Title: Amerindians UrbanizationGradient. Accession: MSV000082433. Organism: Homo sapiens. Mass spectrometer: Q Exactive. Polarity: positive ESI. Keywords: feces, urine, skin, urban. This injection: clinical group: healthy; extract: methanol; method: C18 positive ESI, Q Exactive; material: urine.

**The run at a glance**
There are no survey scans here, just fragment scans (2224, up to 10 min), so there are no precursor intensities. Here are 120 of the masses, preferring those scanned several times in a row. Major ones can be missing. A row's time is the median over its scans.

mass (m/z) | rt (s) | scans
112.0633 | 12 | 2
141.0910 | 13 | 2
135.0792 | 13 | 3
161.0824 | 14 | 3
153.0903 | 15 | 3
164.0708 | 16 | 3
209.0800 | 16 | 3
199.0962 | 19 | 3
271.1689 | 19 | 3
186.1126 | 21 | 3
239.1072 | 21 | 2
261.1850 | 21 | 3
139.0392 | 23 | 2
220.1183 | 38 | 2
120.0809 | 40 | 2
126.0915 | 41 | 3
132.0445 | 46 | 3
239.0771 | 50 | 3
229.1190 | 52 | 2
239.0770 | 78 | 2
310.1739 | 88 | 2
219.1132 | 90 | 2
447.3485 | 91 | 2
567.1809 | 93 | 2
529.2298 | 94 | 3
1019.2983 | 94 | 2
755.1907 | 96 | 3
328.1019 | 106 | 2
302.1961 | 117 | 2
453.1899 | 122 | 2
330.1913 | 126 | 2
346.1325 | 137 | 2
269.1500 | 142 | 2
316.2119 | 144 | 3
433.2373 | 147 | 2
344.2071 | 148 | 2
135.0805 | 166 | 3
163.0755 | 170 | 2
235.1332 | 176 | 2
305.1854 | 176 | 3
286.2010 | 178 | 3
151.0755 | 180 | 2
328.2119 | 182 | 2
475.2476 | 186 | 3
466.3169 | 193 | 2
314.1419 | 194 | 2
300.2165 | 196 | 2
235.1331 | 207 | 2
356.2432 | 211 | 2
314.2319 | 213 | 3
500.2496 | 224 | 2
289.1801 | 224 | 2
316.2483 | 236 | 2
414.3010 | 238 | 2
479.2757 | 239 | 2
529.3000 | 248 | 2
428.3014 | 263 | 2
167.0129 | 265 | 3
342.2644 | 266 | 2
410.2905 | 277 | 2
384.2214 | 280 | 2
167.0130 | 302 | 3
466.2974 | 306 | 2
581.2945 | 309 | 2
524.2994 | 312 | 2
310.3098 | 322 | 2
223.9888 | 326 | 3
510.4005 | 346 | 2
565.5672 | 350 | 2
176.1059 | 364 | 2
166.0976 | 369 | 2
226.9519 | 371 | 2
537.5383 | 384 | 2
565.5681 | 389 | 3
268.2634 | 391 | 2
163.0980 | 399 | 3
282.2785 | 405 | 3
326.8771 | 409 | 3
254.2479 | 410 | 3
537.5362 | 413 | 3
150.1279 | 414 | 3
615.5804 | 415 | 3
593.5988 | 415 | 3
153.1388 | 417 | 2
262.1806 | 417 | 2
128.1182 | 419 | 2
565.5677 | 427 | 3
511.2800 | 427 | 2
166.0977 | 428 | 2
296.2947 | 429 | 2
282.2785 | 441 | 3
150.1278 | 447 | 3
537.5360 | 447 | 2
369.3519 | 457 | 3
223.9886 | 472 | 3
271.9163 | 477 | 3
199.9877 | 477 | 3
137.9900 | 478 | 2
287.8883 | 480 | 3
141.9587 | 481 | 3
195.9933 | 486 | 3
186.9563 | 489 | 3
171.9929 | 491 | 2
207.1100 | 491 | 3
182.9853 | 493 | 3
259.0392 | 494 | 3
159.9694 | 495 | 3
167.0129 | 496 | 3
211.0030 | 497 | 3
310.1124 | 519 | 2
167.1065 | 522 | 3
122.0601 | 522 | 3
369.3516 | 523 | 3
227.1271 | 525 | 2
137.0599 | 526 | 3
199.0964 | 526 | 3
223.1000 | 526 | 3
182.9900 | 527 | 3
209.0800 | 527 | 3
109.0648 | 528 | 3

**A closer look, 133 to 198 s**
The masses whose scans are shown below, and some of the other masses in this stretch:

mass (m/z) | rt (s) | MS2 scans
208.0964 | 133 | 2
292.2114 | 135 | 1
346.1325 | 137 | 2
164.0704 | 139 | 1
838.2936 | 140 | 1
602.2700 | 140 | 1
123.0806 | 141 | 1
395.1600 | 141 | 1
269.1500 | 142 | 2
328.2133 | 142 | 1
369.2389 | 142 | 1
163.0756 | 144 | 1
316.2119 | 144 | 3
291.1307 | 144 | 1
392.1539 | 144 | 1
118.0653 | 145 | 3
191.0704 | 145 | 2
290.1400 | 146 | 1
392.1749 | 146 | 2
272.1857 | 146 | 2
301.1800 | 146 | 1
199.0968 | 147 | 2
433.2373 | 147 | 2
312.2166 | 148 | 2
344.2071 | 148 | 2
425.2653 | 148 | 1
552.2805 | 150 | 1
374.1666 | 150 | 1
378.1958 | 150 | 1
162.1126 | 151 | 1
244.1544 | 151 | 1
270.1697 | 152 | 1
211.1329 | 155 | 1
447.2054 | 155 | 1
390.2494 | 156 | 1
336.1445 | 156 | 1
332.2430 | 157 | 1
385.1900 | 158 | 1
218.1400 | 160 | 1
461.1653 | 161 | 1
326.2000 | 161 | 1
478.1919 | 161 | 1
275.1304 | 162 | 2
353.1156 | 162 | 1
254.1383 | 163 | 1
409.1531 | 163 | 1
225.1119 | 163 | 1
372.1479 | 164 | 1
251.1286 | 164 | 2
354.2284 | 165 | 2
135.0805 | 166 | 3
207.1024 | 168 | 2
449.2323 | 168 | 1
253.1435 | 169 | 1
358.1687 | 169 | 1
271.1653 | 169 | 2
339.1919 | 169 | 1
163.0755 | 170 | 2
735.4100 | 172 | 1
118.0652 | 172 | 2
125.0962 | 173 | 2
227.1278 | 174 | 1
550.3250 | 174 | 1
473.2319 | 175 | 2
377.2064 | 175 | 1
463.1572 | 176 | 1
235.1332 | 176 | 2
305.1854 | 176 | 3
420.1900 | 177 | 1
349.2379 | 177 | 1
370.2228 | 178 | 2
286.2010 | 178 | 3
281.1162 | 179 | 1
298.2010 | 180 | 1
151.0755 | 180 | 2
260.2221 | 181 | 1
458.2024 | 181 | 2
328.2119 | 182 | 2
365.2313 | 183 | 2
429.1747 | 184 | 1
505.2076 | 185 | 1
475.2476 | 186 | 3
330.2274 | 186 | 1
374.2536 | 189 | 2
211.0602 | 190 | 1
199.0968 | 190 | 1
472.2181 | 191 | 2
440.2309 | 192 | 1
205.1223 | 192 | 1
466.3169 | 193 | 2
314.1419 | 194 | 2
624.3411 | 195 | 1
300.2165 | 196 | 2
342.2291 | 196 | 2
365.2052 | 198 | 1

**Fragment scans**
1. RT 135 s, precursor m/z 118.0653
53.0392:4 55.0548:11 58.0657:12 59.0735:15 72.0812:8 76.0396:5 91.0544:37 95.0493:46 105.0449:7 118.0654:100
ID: Ion formula C8H8N+; adduct and structure open.

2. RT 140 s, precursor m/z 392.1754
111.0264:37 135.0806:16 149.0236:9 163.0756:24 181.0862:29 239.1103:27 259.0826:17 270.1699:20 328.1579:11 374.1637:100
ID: Fragments with one fitting formula: 135.0806 C9H11O+. Ranked ion formulas (unconfirmed): C17H30NO7S+ 0.19.

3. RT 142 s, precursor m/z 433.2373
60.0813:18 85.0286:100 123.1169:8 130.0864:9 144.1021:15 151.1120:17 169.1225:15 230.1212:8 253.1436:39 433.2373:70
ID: C20H37N2O6S+; most likely C20H36N2O6S as [M+H]+. No structure assigned.
Peak formulas, by exact mass: m/z 60.0813 C3H10N+; m/z 85.0286 C4H5O2+; m/z 123.1169 C9H15+; m/z 130.0864 C6H12NO2+; m/z 144.1021 C7H14NO2+; m/z 151.1120 C10H15O+; m/z 169.1225 C10H17O2+; m/z 230.1212 C11H20NO2S+; m/z 253.1436 C14H21O4+; m/z 433.2373 C20H37N2O6S+ (precursor)
Candidates for C20H36N2O6S [M+H]+, with the chance of each: CCCCCC=CC(CC(=O)OC(CC(=O)[O-])C[N+](C)(C)C)SCC(N)C(=O)O (in silico) 14%; CCCCCC=CC(CC(=O)OC(CCC(=O)[O-])[N+](C)(C)C)SCC(N)C(=O)O (in silico) 3%; none of these 83%

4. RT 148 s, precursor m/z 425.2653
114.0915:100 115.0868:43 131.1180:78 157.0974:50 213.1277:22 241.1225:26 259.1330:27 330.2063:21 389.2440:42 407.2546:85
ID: C22H37N2O6+; most likely C22H36N2O6 as [M+H]+. No structure assigned.
Peak formulas, by exact mass: m/z 114.0915 C6H12NO+; m/z 115.0868 C5H11N2O+; m/z 131.1180 C6H15N2O+; m/z 157.0974 C7H13N2O2+; m/z 213.1277 C15H17O+; m/z 330.2063 C20H28NO3+; m/z 389.2440 C22H33N2O4+ (loss of 2 H2O); m/z 407.2546 C22H35N2O5+ (loss of H2O)

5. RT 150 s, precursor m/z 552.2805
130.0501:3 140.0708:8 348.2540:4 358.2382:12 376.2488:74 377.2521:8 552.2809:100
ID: Ion formula C28H42NO10+; adduct and structure open.
Peak formulas, by exact mass: m/z 140.0708 C7H10NO2+; m/z 348.2540 C21H34NO3+; m/z 358.2382 C22H32NO3+; m/z 376.2488 C22H34NO4+; m/z 552.2809 C28H42NO10+ (precursor)

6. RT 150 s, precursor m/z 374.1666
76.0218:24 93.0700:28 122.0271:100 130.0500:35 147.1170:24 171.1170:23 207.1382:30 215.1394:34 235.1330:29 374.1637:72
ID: Fragments with one fitting formula: 171.1170 C13H15+, 147.1170 C11H15+, 130.0500 C5H8NO3+, 93.0700 C7H9+.

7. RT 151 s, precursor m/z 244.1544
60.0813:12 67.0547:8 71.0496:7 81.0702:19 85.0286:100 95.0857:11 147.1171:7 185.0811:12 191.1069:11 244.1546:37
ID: acylcarnitine; CAR 5:1; C12H21NO4; [M+H]+. The chain is known only by its carbons and double bonds.
Peak formulas, by exact mass: m/z 60.0813 C3H10N+; m/z 67.0547 C5H7+; m/z 71.0496 C4H7O+; m/z 81.0702 C6H9+; m/z 85.0286 C4H5O2+; m/z 95.0857 C7H11+; m/z 147.1171 C11H15+; m/z 185.0811 C9H13O4+ (loss of C3H9N); m/z 191.1069 C12H15O2+ (loss of 2 H2O + NH3); m/z 244.1546 C12H22NO4+ (precursor)

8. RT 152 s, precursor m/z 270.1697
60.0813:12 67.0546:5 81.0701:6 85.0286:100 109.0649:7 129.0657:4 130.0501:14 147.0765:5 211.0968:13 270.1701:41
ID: [M+H]+ of CAR 7:2, C14H23NO4 (rule-based lipid annotation).
Peak formulas, by exact mass: m/z 60.0813 C3H10N+; m/z 67.0546 C5H7+; m/z 81.0701 C6H9+; m/z 85.0286 C4H5O2+; m/z 109.0649 C7H9O+; m/z 130.0501 C5H8NO3+; m/z 211.0968 C11H15O4+ (loss of C3H9N); m/z 270.1701 C14H24NO4+ (precursor)

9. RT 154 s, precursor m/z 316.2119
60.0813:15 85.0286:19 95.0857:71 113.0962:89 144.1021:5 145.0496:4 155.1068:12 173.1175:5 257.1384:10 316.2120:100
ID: C16H30NO5+; most likely C16H29NO5 as [M+H]+. No structure assigned.
Peak formulas, by exact mass: m/z 60.0813 C3H10N+; m/z 85.0286 C4H5O2+; m/z 95.0857 C7H11+; m/z 113.0962 C7H13O+; m/z 144.1021 C7H14NO2+; m/z 145.0496 C6H9O4+; m/z 155.1068 C9H15O2+; m/z 173.1175 C9H17O3+; m/z 257.1384 C13H21O5+ (loss of C3H9N); m/z 316.2120 C16H30NO5+ (precursor)

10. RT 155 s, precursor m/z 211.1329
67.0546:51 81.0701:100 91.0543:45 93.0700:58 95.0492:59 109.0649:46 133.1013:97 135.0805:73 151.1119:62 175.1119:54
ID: Ion formula C12H19O3+; adduct and structure open. This scan alone may not settle the call.
Peak formulas, by exact mass: m/z 67.0546 C5H7+; m/z 81.0701 C6H9+; m/z 91.0543 C7H7+; m/z 93.0700 C7H9+; m/z 95.0492 C6H7O+; m/z 109.0649 C7H9O+; m/z 133.1013 C10H13+ (loss of C2H6O3); m/z 135.0805 C9H11O+ (loss of C3H8O2); m/z 151.1119 C10H15O+ (loss of C2H4O2); m/z 175.1119 C12H15O+ (loss of 2 H2O)

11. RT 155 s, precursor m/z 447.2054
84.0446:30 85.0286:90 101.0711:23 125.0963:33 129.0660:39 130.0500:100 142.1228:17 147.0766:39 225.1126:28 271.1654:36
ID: Fragments with one fitting formula: 147.0766 C5H11N2O3+, 142.1228 C8H16NO+, 130.0500 C5H8NO3+, 129.0660 C5H9N2O2+, 125.0963 C8H13O+, 101.0711 C4H9N2O+, 85.0286 C4H5O2+, 84.0446 C4H6NO+. Ranked ion formulas (unconfirmed): C22H31N4O4S+ 0.12.

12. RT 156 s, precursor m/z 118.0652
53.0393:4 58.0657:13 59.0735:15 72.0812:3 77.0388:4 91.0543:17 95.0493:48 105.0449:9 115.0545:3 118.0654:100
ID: Ion formula C8H8N+; adduct and structure open.

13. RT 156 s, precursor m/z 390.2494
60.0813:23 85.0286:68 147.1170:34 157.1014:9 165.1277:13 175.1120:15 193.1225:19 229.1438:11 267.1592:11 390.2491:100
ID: C19H36NO7+; most likely C19H35NO7 as [M+H]+. No structure assigned.
Peak formulas, by exact mass: m/z 60.0813 C3H10N+; m/z 85.0286 C4H5O2+; m/z 147.1170 C11H15+; m/z 157.1014 C12H13+; m/z 165.1277 C11H17O+; m/z 175.1120 C12H15O+; m/z 193.1225 C12H17O2+; m/z 229.1438 C12H21O4+; m/z 390.2491 C19H36NO7+ (precursor)

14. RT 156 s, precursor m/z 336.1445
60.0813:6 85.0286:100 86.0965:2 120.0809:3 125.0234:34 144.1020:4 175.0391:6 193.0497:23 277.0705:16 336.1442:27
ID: Ion formula C17H22NO6+; adduct and structure open.
Peak formulas, by exact mass: m/z 60.0813 C3H10N+; m/z 85.0286 C4H5O2+; m/z 125.0234 C6H5O3+; m/z 175.0391 C10H7O3+; m/z 193.0497 C10H9O4+; m/z 277.0705 C14H13O6+ (loss of C3H9N); m/z 336.1442 C17H22NO6+ (precursor)

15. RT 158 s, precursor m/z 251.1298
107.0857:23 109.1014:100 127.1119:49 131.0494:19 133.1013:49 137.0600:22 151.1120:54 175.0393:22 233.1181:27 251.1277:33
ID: Fragments with one fitting formula: 151.1120 C10H15O+, 133.1013 C10H13+, 127.1119 C8H15O+, 109.1014 C8H13+, 107.0857 C8H11+.

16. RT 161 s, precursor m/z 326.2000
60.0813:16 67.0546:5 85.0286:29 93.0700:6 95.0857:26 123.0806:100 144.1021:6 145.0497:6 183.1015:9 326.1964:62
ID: Ranked ion formulas (unconfirmed): C14H32NO5S+ 0.79. The first would be C14H31NO5S as [M+H]+. If C14H32NO5S+: peaks explained: 145.0497 C6H9O4+, 144.1021 C7H14NO2+, 123.0806 C8H11O+, 95.0857 C7H11+, 93.0700 C7H9+, 85.0286 C4H5O2+, 67.0546 C5H7+, 60.0813 C3H10N+.

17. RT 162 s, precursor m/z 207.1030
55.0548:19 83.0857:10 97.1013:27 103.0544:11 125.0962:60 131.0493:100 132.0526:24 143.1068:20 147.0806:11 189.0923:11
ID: C12H15O3+; most likely C12H14O3 as [M+H]+. No structure assigned.
Peak formulas, by exact mass: m/z 55.0548 C4H7+; m/z 83.0857 C6H11+; m/z 103.0544 C8H7+; m/z 125.0962 C8H13O+ (loss of C4H2O2); m/z 131.0493 C9H7O+ (loss of C3H8O2); m/z 147.0806 C10H11O+ (loss of C2H4O2)

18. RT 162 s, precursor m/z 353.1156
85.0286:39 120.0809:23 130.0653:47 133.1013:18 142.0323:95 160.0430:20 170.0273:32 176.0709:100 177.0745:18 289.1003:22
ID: Losses from the precursor: CH2O2 + H2O to 289.1003. Fragments with one fitting formula: 133.1013 C10H13+, 130.0653 C9H8N+, 120.0809 C8H10N+, 85.0286 C4H5O2+. Ranked ion formulas (unconfirmed): C16H21N2O5S+ 0.27.

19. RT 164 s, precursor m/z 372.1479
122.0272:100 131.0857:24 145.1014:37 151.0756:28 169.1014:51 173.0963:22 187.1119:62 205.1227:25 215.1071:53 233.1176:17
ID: C17H26NO6S+; most likely C17H25NO6S as [M+H]+. No structure assigned. Likely class: Carboxylic acids and derivatives.
Peak formulas, by exact mass: m/z 122.0272 C3H8NO2S+; m/z 131.0857 C10H11+; m/z 145.1014 C11H13+; m/z 151.0756 C9H11O2+; m/z 169.1014 C13H13+; m/z 173.0963 C12H13O+; m/z 187.1119 C13H15O+; m/z 205.1227 C13H17O2+; m/z 215.1071 C14H15O2+; m/z 233.1176 C14H17O3+

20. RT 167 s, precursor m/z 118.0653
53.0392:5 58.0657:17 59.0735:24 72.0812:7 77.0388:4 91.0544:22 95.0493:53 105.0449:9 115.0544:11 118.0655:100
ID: Ion formula C8H8N+; adduct and structure open.

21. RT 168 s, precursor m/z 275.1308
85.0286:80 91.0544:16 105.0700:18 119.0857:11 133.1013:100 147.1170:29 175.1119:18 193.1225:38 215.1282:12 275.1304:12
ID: Tentatively chlorpheniramine, CN(C)CCC(c1ccc(Cl)cc1)c1ccccn1 (C16H19ClN2, [M+H]+). This scan alone may not settle the call.
Peak formulas, by exact mass: m/z 91.0544 C7H7+; m/z 105.0700 C8H9+; m/z 119.0857 C9H11+; m/z 133.1013 C10H13+; m/z 147.1170 C11H15+; m/z 275.1304 C16H20ClN2+ (precursor)
Candidates for C16H19ClN2 [M+H]+, with the chance of each: chlorpheniramine, CN(C)CCC(c1ccc(Cl)cc1)c1ccccn1 51%; CN(C)CCC(c1cccc(Cl)c1)c1ccccn1 3%; none of these 46%

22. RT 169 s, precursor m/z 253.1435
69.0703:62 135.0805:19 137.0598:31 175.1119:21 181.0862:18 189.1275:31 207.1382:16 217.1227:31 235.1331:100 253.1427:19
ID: Level 3: related to the [M+H]+ ion of 9a-hydroxy-3,4a,5-trimethyl-5,6,7,8,8a,9-hexahydro-4H-benzo[f][1]benzofuran-2-one, CC1=C2CC3(C)C(C)CCCC3CC2(O)OC1=O, with +O -CH2 (+1.9793 Da). 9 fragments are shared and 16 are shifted. Formula C14H20O4, [M+H]+. Treat the relationship as a lead only.
Peak formulas, by exact mass: m/z 69.0703 C5H9+; m/z 135.0805 C9H11O+; m/z 137.0598 C8H9O2+; m/z 189.1275 C13H17O+ (loss of CH2O2 + H2O); m/z 207.1382 C13H19O2+ (loss of CH2O2); m/z 217.1227 C14H17O2+ (loss of 2 H2O); m/z 235.1331 C14H19O3+ (loss of H2O); m/z 253.1427 C14H21O4+ (precursor)

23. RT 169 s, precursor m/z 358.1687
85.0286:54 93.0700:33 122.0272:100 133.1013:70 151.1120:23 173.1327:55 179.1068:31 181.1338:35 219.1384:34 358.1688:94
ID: Best ion formula, uncertain: C17H28NO5S+.
Peak formulas, by exact mass: m/z 85.0286 C4H5O2+; m/z 93.0700 C7H9+; m/z 122.0272 C3H8NO2S+; m/z 133.1013 C10H13+; m/z 151.1120 C10H15O+; m/z 173.1327 C13H17+; m/z 179.1068 C11H15O2+; m/z 219.1384 C14H19O2+; m/z 358.1688 C17H28NO5S+ (precursor)

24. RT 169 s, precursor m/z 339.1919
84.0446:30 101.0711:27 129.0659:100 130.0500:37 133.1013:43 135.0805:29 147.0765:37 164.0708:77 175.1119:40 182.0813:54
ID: Ion formula C17H27N2O5+; adduct and structure open. Likely class: Carboxylic acids and derivatives.
Peak formulas, by exact mass: m/z 84.0446 C4H6NO+; m/z 101.0711 C4H9N2O+; m/z 129.0659 C5H9N2O2+; m/z 130.0500 C5H8NO3+; m/z 133.1013 C10H13+; m/z 135.0805 C9H11O+; m/z 147.0765 C5H11N2O3+; m/z 164.0708 C9H10NO2+; m/z 175.1119 C12H15O+; m/z 182.0813 C9H12NO3+

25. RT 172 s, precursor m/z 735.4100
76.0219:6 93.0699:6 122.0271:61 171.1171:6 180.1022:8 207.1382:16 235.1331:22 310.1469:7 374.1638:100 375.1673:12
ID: Fragments with one fitting formula: 171.1171 C13H15+, 93.0699 C7H9+. Ranked ion formulas (unconfirmed): C35H63N2O12S+ 0.25.

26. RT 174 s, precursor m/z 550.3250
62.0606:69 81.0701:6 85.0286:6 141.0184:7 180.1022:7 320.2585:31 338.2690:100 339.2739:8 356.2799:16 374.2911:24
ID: Ion formula C26H48NO11+; adduct and structure open.
Peak formulas, by exact mass: m/z 62.0606 C2H8NO+; m/z 81.0701 C6H9+; m/z 85.0286 C4H5O2+; m/z 141.0184 C6H5O4+; m/z 180.1022 C10H14NO2+; m/z 320.2585 C20H34NO2+; m/z 338.2690 C20H36NO3+; m/z 356.2799 C20H38NO4+; m/z 374.2911 C20H40NO5+

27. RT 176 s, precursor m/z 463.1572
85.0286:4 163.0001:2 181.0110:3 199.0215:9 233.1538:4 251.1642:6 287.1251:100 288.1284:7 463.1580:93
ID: C21H28NaO10+; most likely C21H28O10 as [M+Na]+. No structure assigned.
Peak formulas, by exact mass: m/z 199.0215 C6H8NaO6+; m/z 251.1642 C15H23O3+; m/z 287.1251 C15H20NaO4+; m/z 463.1580 C21H28NaO10+ (precursor)
Candidates for C21H28O10 [M+Na]+, with the chance of each: gamma-CEHC glucuronide, Cc1c(OC2OC(C(=O)O)C(O)C(O)C2O)cc2c(c1C)OC(C)(CCC(=O)O)CC2 44%; none of these 56%

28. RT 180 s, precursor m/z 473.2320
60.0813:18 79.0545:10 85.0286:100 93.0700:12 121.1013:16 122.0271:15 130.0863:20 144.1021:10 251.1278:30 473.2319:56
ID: Best ion formula, uncertain: C22H37N2O7S+.
Peak formulas, by exact mass: m/z 60.0813 C3H10N+; m/z 79.0545 C6H7+; m/z 85.0286 C4H5O2+; m/z 93.0700 C7H9+; m/z 121.1013 C9H13+; m/z 122.0271 C3H8NO2S+; m/z 130.0863 C6H12NO2+; m/z 144.1021 C7H14NO2+; m/z 251.1278 C14H19O4+; m/z 473.2319 C22H37N2O7S+ (precursor)
Candidates for C22H36N2O7S [M+H]+, with the chance of each: CCC=CCC=CC(CC(=O)OC(CC(=O)[O-])C[N+](C)(C)C)SCC(NC(C)=O)C(=O)O (in silico) 13%; none of these 87%

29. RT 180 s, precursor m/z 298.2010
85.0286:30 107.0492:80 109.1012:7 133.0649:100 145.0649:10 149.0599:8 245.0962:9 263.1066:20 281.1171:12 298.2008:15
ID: Ion formula C16H28NO4+; adduct and structure open. Likely class: Carboxylic acids and derivatives. This scan alone may not settle the call.
Peak formulas, by exact mass: m/z 85.0286 C4H5O2+; m/z 107.0492 C7H7O+; m/z 109.1012 C8H13+; m/z 133.0649 C9H9O+; m/z 145.0649 C10H9O+; m/z 149.0599 C9H9O2+; m/z 298.2008 C16H28NO4+ (precursor)

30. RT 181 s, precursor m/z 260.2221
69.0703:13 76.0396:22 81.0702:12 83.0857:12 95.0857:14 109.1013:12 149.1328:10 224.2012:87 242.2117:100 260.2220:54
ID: C14H30NO3+; most likely C14H29NO3 as [M+H]+. No structure assigned. Likely class: Fatty Acyls.
Peak formulas, by exact mass: m/z 69.0703 C5H9+; m/z 76.0396 C2H6NO2+; m/z 81.0702 C6H9+; m/z 83.0857 C6H11+; m/z 95.0857 C7H11+; m/z 109.1013 C8H13+; m/z 149.1328 C11H17+; m/z 224.2012 C14H26NO+ (loss of 2 H2O); m/z 242.2117 C14H28NO2+ (loss of H2O); m/z 260.2220 C14H30NO3+ (precursor)

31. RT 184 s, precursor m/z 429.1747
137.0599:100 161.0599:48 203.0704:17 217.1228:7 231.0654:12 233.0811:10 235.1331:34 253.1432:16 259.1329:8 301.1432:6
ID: Best ion formula, uncertain: C20H29O10+. Another ion of the same compound would help confirm this.
Peak formulas, by exact mass: m/z 137.0599 C8H9O2+; m/z 161.0599 C10H9O2+; m/z 203.0704 C12H11O3+; m/z 217.1228 C14H17O2+; m/z 231.0654 C13H11O4+; m/z 233.0811 C13H13O4+; m/z 235.1331 C14H19O3+; m/z 253.1432 C14H21O4+; m/z 259.1329 C16H19O3+; m/z 301.1432 C18H21O4+

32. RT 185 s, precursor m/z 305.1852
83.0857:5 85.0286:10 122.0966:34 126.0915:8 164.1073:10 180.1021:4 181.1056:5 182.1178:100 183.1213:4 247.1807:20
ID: Best ion formula, uncertain: C17H25N2O3+. This scan alone may not settle the call.
Peak formulas, by exact mass: m/z 83.0857 C6H11+; m/z 85.0286 C4H5O2+; m/z 122.0966 C8H12N+; m/z 126.0915 C7H12NO+; m/z 164.1073 C10H14NO+; m/z 182.1178 C10H16NO2+; m/z 247.1807 C15H23N2O+ (loss of C2H2O2)

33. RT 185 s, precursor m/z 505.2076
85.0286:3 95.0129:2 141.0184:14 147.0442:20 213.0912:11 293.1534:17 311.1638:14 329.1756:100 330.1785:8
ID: C26H33O10+; most likely C26H32O10 as [M+H]+. No structure assigned.
Peak formulas, by exact mass: m/z 141.0184 C6H5O4+; m/z 147.0442 C9H7O2+; m/z 213.0912 C14H13O2+; m/z 293.1534 C20H21O2+; m/z 311.1638 C20H23O3+; m/z 329.1756 C20H25O4+

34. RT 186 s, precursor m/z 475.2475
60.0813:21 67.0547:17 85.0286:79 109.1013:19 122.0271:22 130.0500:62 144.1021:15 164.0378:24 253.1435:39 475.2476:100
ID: C22H39N2O7S+; most likely C22H38N2O7S as [M+H]+. No structure assigned.
Peak formulas, by exact mass: m/z 60.0813 C3H10N+; m/z 67.0547 C5H7+; m/z 85.0286 C4H5O2+; m/z 109.1013 C8H13+; m/z 122.0271 C3H8NO2S+; m/z 130.0500 C5H8NO3+; m/z 144.1021 C7H14NO2+; m/z 164.0378 C5H10NO3S+; m/z 253.1435 C14H21O4+; m/z 475.2476 C22H39N2O7S+ (precursor)
Candidates for C22H38N2O7S [M+H]+, with the chance of each: CCCCCC=CC(CC(=O)OC(CC(=O)[O-])C[N+](C)(C)C)SCC(NC(C)=O)C(=O)O (in silico) 11%; CCCCCC=CC(CC(=O)OC(CCC(=O)[O-])[N+](C)(C)C)SCC(NC(C)=O)C(=O)O (in silico) 5%; none of these 84%

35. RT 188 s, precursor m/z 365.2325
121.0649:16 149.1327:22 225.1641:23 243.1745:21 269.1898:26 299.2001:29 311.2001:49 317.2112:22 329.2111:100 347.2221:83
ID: Ion formula C21H33O5+; adduct and structure open. Likely class: Steroids and steroid derivatives.
Peak formulas, by exact mass: m/z 121.0649 C8H9O+; m/z 149.1327 C11H17+; m/z 243.1745 C17H23O+; m/z 269.1898 C19H25O+; m/z 299.2001 C20H27O2+; m/z 311.2001 C21H27O2+ (loss of 3 H2O); m/z 317.2112 C20H29O3+ (loss of CH4O2); m/z 329.2111 C21H29O3+ (loss of 2 H2O); m/z 347.2221 C21H31O4+ (loss of H2O)

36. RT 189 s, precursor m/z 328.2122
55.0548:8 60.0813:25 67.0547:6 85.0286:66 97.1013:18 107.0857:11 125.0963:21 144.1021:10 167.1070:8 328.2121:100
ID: acylcarnitine; CAR 10:2;O; C17H29NO5; [M+H]+. Only the carbons, unsaturation and extra oxygens of the chain are known.
Peak formulas, by exact mass: m/z 55.0548 C4H7+; m/z 60.0813 C3H10N+; m/z 67.0547 C5H7+; m/z 85.0286 C4H5O2+; m/z 97.1013 C7H13+; m/z 107.0857 C8H11+; m/z 125.0963 C8H13O+; m/z 144.1021 C7H14NO2+; m/z 167.1070 C10H15O2+; m/z 328.2121 C17H30NO5+ (precursor)

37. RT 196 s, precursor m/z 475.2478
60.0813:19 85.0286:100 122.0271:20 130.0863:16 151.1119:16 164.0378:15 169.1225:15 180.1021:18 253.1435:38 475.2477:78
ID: C22H39N2O7S+; most likely C22H38N2O7S as [M+H]+. No structure assigned.
Peak formulas, by exact mass: m/z 60.0813 C3H10N+; m/z 85.0286 C4H5O2+; m/z 122.0271 C3H8NO2S+; m/z 130.0863 C6H12NO2+; m/z 151.1119 C10H15O+; m/z 164.0378 C5H10NO3S+; m/z 169.1225 C10H17O2+; m/z 180.1021 C10H14NO2+; m/z 253.1435 C14H21O4+; m/z 475.2477 C22H39N2O7S+ (precursor)
Candidates for C22H38N2O7S [M+H]+, with the chance of each: CCCCCC=CC(CC(=O)OC(CC(=O)[O-])C[N+](C)(C)C)SCC(NC(C)=O)C(=O)O (in silico) 15%; none of these 85%

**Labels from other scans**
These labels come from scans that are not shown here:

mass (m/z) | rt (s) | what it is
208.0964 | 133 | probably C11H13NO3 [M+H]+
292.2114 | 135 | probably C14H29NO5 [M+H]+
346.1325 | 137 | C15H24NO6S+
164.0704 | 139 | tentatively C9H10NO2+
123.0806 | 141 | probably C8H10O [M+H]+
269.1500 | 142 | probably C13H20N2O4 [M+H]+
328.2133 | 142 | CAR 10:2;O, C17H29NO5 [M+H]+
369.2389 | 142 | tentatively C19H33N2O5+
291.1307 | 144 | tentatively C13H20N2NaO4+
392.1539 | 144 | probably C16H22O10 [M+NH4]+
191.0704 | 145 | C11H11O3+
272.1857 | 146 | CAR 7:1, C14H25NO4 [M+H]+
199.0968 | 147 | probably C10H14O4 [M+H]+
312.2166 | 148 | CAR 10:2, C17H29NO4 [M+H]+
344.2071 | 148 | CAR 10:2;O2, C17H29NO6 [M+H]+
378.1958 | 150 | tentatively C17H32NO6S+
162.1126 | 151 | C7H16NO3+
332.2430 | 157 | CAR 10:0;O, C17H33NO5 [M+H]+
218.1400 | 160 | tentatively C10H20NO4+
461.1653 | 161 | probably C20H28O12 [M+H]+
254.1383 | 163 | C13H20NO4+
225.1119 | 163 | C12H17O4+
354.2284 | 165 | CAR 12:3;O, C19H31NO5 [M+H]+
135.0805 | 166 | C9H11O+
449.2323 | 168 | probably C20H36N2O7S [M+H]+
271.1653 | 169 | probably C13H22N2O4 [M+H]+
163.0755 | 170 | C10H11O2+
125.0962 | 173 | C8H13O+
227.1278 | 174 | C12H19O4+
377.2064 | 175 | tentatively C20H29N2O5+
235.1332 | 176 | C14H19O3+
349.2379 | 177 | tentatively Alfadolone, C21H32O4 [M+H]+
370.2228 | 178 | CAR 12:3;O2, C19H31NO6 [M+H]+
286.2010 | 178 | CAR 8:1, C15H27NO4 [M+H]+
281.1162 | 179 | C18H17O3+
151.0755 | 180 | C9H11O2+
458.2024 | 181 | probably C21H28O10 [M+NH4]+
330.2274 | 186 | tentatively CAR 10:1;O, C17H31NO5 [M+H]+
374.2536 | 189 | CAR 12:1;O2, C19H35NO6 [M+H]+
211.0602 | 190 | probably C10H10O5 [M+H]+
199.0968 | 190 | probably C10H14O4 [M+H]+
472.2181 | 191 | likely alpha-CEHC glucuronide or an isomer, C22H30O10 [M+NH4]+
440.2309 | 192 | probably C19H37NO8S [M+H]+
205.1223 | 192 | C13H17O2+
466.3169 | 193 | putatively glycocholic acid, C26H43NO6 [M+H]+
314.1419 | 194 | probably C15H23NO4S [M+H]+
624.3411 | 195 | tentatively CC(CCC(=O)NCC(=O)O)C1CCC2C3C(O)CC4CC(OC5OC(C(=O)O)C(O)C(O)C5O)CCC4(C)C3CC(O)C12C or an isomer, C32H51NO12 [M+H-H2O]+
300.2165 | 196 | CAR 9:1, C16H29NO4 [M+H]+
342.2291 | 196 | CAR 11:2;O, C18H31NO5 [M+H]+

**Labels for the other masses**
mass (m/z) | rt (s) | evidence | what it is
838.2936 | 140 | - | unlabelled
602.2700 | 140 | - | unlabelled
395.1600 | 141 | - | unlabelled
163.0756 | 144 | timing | probably [M+H-2H2O]+ of the molecule that gives 199.0968 (C10H14O4)
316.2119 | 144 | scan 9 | probably C16H29NO5 [M+H]+
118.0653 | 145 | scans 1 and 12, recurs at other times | probably C8H8N+ (perhaps background, or a peak's tail)
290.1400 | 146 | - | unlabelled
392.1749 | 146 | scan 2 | unlabelled
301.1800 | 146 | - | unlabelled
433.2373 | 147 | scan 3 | probably C20H36N2O6S [M+H]+
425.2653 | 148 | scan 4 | probably C22H36N2O6 [M+H]+
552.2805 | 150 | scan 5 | C28H42NO10+
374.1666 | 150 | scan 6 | unlabelled
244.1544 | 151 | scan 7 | CAR 5:1, C12H21NO4 [M+H]+
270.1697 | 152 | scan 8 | CAR 7:2, C14H23NO4 [M+H]+
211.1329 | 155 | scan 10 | probably C12H19O3+
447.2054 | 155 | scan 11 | unlabelled
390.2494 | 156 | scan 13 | probably C19H35NO7 [M+H]+
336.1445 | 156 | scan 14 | C17H22NO6+
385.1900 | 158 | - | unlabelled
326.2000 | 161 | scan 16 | unlabelled
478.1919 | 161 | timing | probably [M+NH4]+ of the molecule that gives 461.1653 (C20H28O12)
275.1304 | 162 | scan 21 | tentatively chlorpheniramine, C16H19ClN2 [M+H]+
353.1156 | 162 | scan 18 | unlabelled
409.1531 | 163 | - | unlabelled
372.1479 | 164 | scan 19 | probably C17H25NO6S [M+H]+
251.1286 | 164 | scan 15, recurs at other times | unlabelled (perhaps background, or a peak's tail)
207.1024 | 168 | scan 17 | probably C12H14O3 [M+H]+
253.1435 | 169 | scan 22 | probably C14H20O4 [M+H]+
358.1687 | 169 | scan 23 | tentatively C17H28NO5S+
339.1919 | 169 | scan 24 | C17H27N2O5+
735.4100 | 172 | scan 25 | unlabelled
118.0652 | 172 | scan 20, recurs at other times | probably C8H8N+ (perhaps background, or a peak's tail)
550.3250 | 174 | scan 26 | C26H48NO11+
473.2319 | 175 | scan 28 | tentatively C22H37N2O7S+
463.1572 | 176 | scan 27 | probably C21H28O10 [M+Na]+
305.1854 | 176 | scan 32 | tentatively C17H25N2O3+
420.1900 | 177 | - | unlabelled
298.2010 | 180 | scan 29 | probably C16H28NO4+
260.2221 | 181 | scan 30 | probably C14H29NO3 [M+H]+
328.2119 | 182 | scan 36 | CAR 10:2;O, C17H29NO5 [M+H]+
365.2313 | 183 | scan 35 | C21H33O5+
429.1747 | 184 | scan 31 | tentatively C20H29O10+
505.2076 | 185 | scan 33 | probably C26H32O10 [M+H]+
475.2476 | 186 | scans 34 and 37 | probably C22H38N2O7S [M+H]+
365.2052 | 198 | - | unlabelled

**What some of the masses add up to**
- At 147 s, 2 masses probably come from one molecule, C10H14O4: 199.0968 [M+H]+ and 163.0756 [M+H-2H2O]+.
- At 161 s, 2 masses probably come from one molecule, C20H28O12: 461.1653 [M+H]+ and 478.1919 [M+NH4]+.